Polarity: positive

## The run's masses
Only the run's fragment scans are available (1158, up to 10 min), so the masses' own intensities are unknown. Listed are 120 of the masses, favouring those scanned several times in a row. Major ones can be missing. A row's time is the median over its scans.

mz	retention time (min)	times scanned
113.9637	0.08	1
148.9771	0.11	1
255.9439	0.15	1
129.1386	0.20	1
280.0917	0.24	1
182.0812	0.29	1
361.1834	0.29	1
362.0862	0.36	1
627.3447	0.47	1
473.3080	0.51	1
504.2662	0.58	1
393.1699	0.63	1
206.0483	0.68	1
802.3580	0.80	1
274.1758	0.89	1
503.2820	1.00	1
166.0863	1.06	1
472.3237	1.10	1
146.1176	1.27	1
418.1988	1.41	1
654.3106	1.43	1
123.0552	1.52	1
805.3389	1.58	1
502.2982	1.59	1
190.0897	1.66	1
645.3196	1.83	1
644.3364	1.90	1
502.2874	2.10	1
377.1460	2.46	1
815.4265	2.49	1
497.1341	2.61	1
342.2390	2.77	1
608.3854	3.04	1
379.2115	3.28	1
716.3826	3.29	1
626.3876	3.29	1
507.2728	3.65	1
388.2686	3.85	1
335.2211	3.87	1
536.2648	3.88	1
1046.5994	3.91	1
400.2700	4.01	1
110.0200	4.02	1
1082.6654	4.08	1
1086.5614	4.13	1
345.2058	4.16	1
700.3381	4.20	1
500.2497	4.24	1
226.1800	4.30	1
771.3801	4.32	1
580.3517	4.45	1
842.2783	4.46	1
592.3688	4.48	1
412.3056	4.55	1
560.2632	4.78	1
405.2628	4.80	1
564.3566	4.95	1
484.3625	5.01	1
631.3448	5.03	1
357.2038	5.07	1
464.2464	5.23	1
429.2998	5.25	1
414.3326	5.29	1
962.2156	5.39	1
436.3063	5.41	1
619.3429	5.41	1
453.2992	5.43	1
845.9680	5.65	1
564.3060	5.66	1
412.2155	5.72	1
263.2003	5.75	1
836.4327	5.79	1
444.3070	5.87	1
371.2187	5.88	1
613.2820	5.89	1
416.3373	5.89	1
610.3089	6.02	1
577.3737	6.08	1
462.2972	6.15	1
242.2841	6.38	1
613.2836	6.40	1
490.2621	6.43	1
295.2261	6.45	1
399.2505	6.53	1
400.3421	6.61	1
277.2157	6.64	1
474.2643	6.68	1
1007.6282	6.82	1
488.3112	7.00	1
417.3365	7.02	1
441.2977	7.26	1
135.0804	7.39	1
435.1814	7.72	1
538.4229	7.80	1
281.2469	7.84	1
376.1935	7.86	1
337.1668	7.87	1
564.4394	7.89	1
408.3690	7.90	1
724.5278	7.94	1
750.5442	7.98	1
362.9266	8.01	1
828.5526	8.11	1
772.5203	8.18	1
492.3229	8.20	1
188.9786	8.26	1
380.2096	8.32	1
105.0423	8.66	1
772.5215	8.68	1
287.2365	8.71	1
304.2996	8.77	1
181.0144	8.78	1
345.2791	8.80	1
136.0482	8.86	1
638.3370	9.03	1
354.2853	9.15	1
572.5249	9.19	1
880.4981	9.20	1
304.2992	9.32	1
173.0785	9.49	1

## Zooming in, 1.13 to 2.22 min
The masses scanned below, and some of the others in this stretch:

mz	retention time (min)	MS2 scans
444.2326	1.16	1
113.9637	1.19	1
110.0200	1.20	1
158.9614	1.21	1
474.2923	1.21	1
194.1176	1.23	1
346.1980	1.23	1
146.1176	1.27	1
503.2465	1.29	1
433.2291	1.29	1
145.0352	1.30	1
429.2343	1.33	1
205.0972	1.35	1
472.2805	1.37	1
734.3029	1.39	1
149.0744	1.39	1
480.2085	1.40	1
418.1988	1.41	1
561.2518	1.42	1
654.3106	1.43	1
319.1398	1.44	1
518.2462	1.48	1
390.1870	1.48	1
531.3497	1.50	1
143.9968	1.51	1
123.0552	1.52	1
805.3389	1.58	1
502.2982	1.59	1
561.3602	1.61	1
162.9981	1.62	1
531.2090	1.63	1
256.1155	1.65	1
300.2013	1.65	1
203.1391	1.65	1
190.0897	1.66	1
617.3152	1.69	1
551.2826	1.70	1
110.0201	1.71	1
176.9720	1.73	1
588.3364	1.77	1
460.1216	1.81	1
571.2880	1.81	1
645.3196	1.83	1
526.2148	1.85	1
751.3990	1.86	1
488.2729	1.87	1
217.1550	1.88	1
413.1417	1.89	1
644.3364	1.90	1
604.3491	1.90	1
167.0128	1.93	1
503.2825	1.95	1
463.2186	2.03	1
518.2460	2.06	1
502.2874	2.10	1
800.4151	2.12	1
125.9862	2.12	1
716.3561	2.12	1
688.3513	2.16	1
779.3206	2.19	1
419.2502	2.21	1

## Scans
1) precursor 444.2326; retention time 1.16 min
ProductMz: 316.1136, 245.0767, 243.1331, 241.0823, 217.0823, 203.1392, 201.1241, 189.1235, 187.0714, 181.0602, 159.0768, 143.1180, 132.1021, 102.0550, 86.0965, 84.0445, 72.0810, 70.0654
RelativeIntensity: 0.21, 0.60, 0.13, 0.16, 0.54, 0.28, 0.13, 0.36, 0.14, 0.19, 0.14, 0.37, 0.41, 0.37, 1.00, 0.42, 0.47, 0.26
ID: Low-mass fragments fit 143.1180 C7H15N2O+, 132.1021 C6H14NO2+, 86.0965 C5H12N+, 84.0445 C4H6NO+, 72.0810 C4H10N+. Often a marker: 86.0965 (leucine or isoleucine immonium), 84.0445 (glutamate or glutamine fragment); isomers are possible.

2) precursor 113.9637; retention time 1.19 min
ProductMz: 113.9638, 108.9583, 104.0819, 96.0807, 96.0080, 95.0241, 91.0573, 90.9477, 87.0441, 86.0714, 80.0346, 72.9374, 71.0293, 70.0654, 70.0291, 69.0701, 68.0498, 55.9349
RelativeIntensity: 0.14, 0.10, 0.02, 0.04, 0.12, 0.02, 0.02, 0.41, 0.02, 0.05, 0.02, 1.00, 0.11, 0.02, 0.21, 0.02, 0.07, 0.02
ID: Reads as iron adduct ion (FeC2H4NO+).

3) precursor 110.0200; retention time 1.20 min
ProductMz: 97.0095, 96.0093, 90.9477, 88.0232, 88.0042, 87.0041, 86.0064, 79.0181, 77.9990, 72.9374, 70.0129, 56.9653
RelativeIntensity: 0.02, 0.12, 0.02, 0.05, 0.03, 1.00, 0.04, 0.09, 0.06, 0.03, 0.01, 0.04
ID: Reads as inorganic or metal-containing ion. This scan alone may not settle the call.

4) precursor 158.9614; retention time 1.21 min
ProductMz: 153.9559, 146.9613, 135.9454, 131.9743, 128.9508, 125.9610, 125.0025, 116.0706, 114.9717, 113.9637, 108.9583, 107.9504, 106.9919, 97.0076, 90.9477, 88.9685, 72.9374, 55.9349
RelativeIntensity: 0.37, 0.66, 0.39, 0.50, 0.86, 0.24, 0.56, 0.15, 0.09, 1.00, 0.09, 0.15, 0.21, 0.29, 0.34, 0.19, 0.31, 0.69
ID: Reads as salt cluster ion.

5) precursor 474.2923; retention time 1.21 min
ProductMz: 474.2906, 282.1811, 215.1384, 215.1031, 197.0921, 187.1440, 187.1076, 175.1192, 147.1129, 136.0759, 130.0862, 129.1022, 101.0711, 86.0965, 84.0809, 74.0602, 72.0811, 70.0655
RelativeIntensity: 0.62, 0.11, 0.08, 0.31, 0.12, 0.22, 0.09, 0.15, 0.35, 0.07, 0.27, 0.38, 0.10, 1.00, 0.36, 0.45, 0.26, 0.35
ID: Likely formula C21H39N5O7 ([M+H]+, ion C21H40N5O7+).

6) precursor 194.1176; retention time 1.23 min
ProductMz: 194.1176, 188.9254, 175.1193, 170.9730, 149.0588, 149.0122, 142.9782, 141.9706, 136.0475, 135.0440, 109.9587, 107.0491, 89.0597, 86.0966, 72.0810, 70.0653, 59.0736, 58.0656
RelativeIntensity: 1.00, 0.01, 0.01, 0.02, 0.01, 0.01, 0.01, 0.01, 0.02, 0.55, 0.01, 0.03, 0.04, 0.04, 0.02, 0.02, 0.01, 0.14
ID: Losses from the precursor: C3H9N to 135.0440. Tentatively (4-carboxyphenyl)methyl-trimethylazanium, C[N+](C)(C)Cc1ccc(C(=O)O)cc1 (C11H16NO2, [M]+).
Structure candidates for C11H16NO2 [M]+, most likely first:
- (4-carboxyphenyl)methyl-trimethylazanium, C[N+](C)(C)Cc1ccc(C(=O)O)cc1: 0.56
- (3-carboxyphenyl)methyl-trimethylazanium, C[N+](C)(C)Cc1cccc(C(=O)O)c1: 0.06
- not listed: 0.38

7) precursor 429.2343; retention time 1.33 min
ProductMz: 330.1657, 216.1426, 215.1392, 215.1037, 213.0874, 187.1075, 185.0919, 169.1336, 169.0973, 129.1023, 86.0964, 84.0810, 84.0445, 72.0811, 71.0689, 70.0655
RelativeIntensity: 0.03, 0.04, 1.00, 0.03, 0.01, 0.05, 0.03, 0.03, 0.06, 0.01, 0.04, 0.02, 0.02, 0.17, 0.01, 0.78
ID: Likely formula C19H32N4O7 ([M+H]+, ion C19H33N4O7+). Class: Polypeptides.
Structure candidates for C19H32N4O7 [M+H]+, most likely first:
- CC(C)C(N)C(=O)NC(CC(=O)O)C(=O)N1CCCC1C(=O)NC(C(=O)O)C(C)C (in silico): 0.22
- not listed: 0.78

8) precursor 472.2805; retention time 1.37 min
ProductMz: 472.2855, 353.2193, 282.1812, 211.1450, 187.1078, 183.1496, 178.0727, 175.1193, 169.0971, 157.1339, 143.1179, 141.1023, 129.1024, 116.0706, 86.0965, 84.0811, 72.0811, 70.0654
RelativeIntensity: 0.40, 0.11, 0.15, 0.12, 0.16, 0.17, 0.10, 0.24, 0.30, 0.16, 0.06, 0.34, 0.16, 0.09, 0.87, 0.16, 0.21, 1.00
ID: Low-mass fragments fit 169.0971 C8H13N2O2+, 141.1023 C7H13N2O+, 86.0965 C5H12N+, 72.0811 C4H10N+, 70.0654 C4H8N+. Often a marker: 86.0965 (leucine or isoleucine immonium), 70.0654 (proline immonium); isomers are possible. Candidate ion formulas, none certain: C26H38N3O5+ 0.43.

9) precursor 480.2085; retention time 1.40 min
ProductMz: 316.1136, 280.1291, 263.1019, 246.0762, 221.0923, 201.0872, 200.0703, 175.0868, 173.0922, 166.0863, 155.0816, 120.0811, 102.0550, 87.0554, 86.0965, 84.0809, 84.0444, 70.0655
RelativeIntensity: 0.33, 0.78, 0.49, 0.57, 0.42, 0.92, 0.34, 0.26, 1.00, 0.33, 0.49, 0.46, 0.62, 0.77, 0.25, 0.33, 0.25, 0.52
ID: Likely formula C21H29N5O8 ([M+H]+, ion C21H30N5O8+). Class: Polypeptides.
Structure candidates for C21H29N5O8 [M+H]+, most likely first:
- CC(N)C(=O)NC(CCC(=O)O)C(=O)NC(CC(N)=O)C(=O)NC(Cc1ccccc1)C(=O)O (in silico): 0.16
- CC(NC(=O)C(N)CCC(=O)O)C(=O)NC(CC(N)=O)C(=O)NC(Cc1ccccc1)C(=O)O (in silico): 0.05
- not listed: 0.79

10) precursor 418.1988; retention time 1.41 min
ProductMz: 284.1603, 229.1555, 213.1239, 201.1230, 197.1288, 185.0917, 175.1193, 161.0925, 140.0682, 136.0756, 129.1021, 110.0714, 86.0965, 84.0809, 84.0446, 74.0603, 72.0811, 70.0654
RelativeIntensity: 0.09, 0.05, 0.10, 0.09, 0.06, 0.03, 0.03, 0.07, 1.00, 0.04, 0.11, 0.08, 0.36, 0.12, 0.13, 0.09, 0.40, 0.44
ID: Low-mass fragments fit 86.0965 C5H12N+, 84.0809 C5H10N+, 84.0446 C4H6NO+, 72.0811 C4H10N+, 70.0654 C4H8N+. Often a marker: 86.0965 (leucine or isoleucine immonium), 70.0654 (proline immonium); isomers are possible.

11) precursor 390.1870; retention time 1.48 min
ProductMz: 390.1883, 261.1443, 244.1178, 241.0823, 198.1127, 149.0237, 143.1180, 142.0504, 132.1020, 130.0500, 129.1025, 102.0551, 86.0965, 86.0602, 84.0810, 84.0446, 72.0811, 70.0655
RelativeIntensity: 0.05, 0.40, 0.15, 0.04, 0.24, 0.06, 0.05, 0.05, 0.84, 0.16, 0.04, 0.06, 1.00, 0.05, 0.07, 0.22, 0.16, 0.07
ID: Likely formula C16H27N3O8 ([M+H]+, ion C16H28N3O8+).
Structure candidates for C16H27N3O8 [M+H]+, most likely first:
- CC(C)CC(NC(=O)CCC(N)C(=O)O)C(=O)NC(CCC(=O)O)C(=O)O: 0.23
- CC(C)CC(NC(=O)CCC(NC(=O)CCC(N)C(=O)O)C(=O)O)C(=O)O (in silico): 0.16
- not listed: 0.61

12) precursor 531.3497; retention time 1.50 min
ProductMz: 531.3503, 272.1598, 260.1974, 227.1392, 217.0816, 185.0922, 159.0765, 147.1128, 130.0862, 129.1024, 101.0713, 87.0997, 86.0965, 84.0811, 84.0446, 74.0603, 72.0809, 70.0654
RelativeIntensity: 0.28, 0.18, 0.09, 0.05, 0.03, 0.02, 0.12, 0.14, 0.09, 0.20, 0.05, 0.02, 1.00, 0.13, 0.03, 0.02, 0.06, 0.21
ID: Ion formula C24H47N6O7+; adduct and structure open. Class: Polypeptides.

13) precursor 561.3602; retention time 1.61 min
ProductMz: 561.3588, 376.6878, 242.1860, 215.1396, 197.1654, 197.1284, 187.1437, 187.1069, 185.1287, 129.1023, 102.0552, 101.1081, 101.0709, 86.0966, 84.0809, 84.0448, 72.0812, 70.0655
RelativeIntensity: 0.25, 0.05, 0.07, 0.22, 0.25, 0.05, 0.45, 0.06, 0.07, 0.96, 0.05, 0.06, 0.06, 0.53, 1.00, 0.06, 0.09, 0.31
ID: Likely formula C25H48N6O8 ([M+H]+, ion C25H49N6O8+). Class: Carboxylic acids and derivatives.

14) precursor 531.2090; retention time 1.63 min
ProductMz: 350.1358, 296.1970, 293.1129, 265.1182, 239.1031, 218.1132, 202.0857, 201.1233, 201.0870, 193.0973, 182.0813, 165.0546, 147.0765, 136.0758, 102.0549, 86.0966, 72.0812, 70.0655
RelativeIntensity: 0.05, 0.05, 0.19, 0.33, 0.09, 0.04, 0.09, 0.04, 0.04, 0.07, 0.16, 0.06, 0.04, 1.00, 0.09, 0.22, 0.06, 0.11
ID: Likely formula C25H30N4O9 ([M+H]+, ion C25H31N4O9+).
Structure candidates for C25H30N4O9 [M+H]+, most likely first:
- NC(Cc1ccc(O)cc1)C(=O)NC(CCC(=O)O)C(=O)NCC(=O)NC(Cc1ccc(O)cc1)C(=O)O (in silico): 0.21
- not listed: 0.79

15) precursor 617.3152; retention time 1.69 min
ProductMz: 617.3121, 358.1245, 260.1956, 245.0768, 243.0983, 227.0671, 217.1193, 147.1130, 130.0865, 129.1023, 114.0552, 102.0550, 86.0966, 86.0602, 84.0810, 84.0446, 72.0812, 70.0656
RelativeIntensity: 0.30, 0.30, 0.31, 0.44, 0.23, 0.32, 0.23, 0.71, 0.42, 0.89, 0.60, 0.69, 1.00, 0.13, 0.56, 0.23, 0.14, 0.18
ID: Likely formula C26H44N6O11 ([M+H]+, ion C26H45N6O11+). Class: Polypeptides.
Structure candidates for C26H44N6O11 [M+H]+, most likely first:
- CCC(C)C(NC(=O)C(CC(=O)O)NC(=O)C(CCC(=O)O)NC(=O)C(C)NC(C)=O)C(=O)NC(CCCCN)C(=O)O (in silico): 0.17
- not listed: 0.83

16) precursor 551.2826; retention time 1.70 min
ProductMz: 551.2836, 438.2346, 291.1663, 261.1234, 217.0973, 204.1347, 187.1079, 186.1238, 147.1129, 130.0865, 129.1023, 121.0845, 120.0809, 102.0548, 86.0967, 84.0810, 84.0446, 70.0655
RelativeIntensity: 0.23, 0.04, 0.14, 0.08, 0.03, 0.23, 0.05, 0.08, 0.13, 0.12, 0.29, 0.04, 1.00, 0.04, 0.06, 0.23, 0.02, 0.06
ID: Likely formula C25H38N6O8 ([M+H]+, ion C25H39N6O8+). Class: Polypeptides.
Structure candidates for C25H38N6O8 [M+H]+, most likely first:
- CC(=O)NC(C)C(=O)NC(Cc1ccccc1)C(=O)NC(CO)C(=O)NCC(=O)NC(CCCCN)C(=O)O (in silico): 0.21
- not listed: 0.79

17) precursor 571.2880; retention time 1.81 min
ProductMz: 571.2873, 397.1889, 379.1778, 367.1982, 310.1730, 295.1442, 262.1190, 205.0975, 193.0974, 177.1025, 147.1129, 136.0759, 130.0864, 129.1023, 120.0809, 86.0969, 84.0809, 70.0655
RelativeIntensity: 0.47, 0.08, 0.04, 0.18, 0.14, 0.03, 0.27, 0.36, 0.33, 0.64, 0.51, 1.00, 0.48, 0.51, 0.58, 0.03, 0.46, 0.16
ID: Likely formula C28H38N6O7 ([M+H]+, ion C28H39N6O7+). Class: Polypeptides.
Structure candidates for C28H38N6O7 [M+H]+, most likely first:
- NCCCCC(NC(=O)C(Cc1ccc(O)cc1)NC(=O)CNC(=O)C(Cc1ccccc1)NC(=O)CN)C(=O)O (in silico): 0.22
- NCCCCC(NC(=O)C(Cc1ccccc1)NC(=O)CNC(=O)CNC(=O)C(N)Cc1ccc(O)cc1)C(=O)O: 0.03
- not listed: 0.75

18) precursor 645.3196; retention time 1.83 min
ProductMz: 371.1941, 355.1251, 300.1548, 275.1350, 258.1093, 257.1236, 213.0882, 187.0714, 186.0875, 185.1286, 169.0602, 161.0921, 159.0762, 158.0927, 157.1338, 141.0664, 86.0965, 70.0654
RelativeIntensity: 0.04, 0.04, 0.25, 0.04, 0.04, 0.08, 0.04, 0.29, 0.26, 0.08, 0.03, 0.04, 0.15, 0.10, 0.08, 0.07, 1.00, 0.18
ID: Best ion formula, uncertain: C26H45N8O11+.

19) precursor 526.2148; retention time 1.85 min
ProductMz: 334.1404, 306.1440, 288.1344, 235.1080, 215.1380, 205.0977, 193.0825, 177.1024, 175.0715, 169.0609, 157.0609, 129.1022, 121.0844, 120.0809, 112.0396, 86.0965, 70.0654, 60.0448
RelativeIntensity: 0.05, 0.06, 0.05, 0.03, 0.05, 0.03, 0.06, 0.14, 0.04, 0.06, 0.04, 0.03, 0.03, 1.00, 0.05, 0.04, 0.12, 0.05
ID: Low-mass fragments fit 169.0609 C7H9N2O3+, 120.0809 C8H10N+, 112.0396 C5H6NO2+, 70.0654 C4H8N+, 60.0448 C2H6NO+. Often a marker: 120.0809 (phenylalanine immonium); isomers are possible.

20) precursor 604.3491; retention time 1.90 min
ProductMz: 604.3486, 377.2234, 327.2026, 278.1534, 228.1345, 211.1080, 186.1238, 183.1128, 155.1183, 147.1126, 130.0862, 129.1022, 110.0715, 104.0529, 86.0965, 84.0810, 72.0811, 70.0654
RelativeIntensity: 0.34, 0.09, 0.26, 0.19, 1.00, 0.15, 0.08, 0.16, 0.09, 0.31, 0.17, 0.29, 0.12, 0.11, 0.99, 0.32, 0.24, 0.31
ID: Likely formula C26H49N7O7S ([M+H]+, ion C26H50N7O7S+).

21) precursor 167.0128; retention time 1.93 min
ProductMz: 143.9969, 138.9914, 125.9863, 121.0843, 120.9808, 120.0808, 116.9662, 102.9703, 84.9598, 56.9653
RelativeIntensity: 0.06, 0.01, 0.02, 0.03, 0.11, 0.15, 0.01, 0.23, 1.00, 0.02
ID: Reads as calcium adduct ion (CaC5H7N2O2+).

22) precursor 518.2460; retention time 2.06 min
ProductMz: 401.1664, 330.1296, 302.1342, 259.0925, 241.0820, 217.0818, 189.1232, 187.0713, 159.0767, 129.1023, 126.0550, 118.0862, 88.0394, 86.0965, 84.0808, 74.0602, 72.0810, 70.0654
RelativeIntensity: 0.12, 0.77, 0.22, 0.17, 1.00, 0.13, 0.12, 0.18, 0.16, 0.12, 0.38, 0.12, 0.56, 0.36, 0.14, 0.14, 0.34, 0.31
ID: Low-mass fragments fit 126.0550 C6H8NO2+, 88.0394 C3H6NO2+, 86.0965 C5H12N+, 72.0810 C4H10N+, 70.0654 C4H8N+. Often a marker: 86.0965 (leucine or isoleucine immonium), 70.0654 (proline immonium); isomers are possible.

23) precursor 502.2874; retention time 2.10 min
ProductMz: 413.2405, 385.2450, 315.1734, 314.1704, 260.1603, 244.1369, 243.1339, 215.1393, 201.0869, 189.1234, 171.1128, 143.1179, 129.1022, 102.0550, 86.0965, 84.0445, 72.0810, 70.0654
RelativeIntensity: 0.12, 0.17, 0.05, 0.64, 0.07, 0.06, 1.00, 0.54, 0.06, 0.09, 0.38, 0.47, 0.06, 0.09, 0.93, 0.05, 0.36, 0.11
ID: Best ion formula, uncertain: C22H40N5O8+.

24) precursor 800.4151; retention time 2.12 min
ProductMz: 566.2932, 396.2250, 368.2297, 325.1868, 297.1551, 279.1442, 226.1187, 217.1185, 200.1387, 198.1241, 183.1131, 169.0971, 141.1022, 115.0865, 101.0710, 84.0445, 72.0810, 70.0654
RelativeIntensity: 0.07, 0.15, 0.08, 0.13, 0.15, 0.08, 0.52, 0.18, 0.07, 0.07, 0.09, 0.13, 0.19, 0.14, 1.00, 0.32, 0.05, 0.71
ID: Best ion formula, uncertain: C34H58N9O13+.

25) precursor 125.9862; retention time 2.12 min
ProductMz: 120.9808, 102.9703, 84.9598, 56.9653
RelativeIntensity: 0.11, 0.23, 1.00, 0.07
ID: Reads as calcium adduct ion (CaC3H4NO2+).

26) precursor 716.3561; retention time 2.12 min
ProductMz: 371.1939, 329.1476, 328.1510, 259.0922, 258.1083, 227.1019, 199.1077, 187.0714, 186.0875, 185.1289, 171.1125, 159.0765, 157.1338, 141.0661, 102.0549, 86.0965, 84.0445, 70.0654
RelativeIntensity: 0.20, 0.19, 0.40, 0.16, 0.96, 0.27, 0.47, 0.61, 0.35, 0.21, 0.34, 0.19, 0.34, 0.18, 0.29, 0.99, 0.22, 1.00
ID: Low-mass fragments fit 157.1338 C8H17N2O+, 102.0549 C4H8NO2+, 86.0965 C5H12N+, 84.0445 C4H6NO+, 70.0654 C4H8N+. Often a marker: 86.0965 (leucine or isoleucine immonium), 84.0445 (glutamate or glutamine fragment), 70.0654 (proline immonium); isomers are possible.

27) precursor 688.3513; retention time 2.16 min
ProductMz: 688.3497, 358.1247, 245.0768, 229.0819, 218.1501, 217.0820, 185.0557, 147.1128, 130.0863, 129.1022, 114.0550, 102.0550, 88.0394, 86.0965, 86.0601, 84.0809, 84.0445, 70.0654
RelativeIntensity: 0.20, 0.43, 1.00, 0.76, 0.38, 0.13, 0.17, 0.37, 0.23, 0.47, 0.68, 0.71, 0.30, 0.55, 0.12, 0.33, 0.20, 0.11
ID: Best ion formula, uncertain: C29H50N7O12+.

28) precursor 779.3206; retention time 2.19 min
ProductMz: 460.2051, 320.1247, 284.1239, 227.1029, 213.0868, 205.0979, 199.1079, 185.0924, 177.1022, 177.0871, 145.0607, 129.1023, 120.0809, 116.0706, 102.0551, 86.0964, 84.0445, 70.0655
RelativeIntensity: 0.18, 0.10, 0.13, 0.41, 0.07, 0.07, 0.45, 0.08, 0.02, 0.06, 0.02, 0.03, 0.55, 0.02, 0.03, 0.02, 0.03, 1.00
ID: Best ion formula, uncertain: C33H47N8O14+. Class: Polypeptides.

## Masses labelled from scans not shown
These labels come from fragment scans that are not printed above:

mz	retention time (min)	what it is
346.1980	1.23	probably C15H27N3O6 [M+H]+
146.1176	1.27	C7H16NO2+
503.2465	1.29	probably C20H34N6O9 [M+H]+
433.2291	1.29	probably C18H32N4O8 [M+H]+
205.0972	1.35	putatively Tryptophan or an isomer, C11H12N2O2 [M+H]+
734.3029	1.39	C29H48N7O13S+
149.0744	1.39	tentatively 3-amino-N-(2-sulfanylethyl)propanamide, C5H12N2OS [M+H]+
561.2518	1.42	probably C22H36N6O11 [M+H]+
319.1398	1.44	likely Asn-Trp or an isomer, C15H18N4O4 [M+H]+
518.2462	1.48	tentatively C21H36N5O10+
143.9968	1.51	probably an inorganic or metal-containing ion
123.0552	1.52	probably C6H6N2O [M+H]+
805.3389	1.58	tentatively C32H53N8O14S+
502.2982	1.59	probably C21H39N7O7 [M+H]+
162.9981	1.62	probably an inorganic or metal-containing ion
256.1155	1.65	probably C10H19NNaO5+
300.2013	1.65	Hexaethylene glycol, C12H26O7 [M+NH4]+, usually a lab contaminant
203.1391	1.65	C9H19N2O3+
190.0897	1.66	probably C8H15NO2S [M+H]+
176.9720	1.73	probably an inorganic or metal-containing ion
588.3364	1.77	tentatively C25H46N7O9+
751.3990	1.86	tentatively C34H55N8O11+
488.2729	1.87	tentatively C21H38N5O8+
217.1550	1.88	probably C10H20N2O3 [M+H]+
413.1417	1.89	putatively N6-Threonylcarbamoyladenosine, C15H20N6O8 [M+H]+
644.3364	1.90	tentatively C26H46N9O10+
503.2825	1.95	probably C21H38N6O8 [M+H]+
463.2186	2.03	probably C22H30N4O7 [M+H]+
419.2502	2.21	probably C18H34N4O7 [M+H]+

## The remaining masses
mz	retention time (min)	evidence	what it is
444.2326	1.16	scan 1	unknown
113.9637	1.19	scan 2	probably an iron adduct ion
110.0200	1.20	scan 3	probably an inorganic or metal-containing ion
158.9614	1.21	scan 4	probably a salt cluster ion
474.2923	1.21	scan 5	probably C21H39N5O7 [M+H]+
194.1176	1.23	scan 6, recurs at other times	tentatively (4-carboxyphenyl)methyl-trimethylazanium, C11H16NO2 [M]+, usually a lab contaminant (perhaps background, or a peak's tail)
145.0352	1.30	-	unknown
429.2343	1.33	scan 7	probably C19H32N4O7 [M+H]+
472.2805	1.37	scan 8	unknown
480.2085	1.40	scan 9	probably C21H29N5O8 [M+H]+
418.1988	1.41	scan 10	unknown
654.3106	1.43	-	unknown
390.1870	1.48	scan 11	probably C16H27N3O8 [M+H]+
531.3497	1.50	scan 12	C24H47N6O7+
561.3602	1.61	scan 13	probably C25H48N6O8 [M+H]+
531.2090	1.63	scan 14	probably C25H30N4O9 [M+H]+
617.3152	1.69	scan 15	probably C26H44N6O11 [M+H]+
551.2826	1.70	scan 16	probably C25H38N6O8 [M+H]+
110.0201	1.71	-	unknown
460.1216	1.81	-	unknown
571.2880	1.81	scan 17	probably C28H38N6O7 [M+H]+
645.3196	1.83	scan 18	tentatively C26H45N8O11+
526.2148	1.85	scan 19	unknown
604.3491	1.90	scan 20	probably C26H49N7O7S [M+H]+
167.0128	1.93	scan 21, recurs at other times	probably a calcium adduct ion (perhaps background, or a peak's tail)
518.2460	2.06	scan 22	unknown
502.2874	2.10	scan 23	tentatively C22H40N5O8+
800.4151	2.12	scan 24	tentatively C34H58N9O13+
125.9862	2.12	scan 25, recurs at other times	probably a calcium adduct ion (perhaps background, or a peak's tail)
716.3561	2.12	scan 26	unknown
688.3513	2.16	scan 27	tentatively C29H50N7O12+
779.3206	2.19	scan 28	tentatively C33H47N8O14+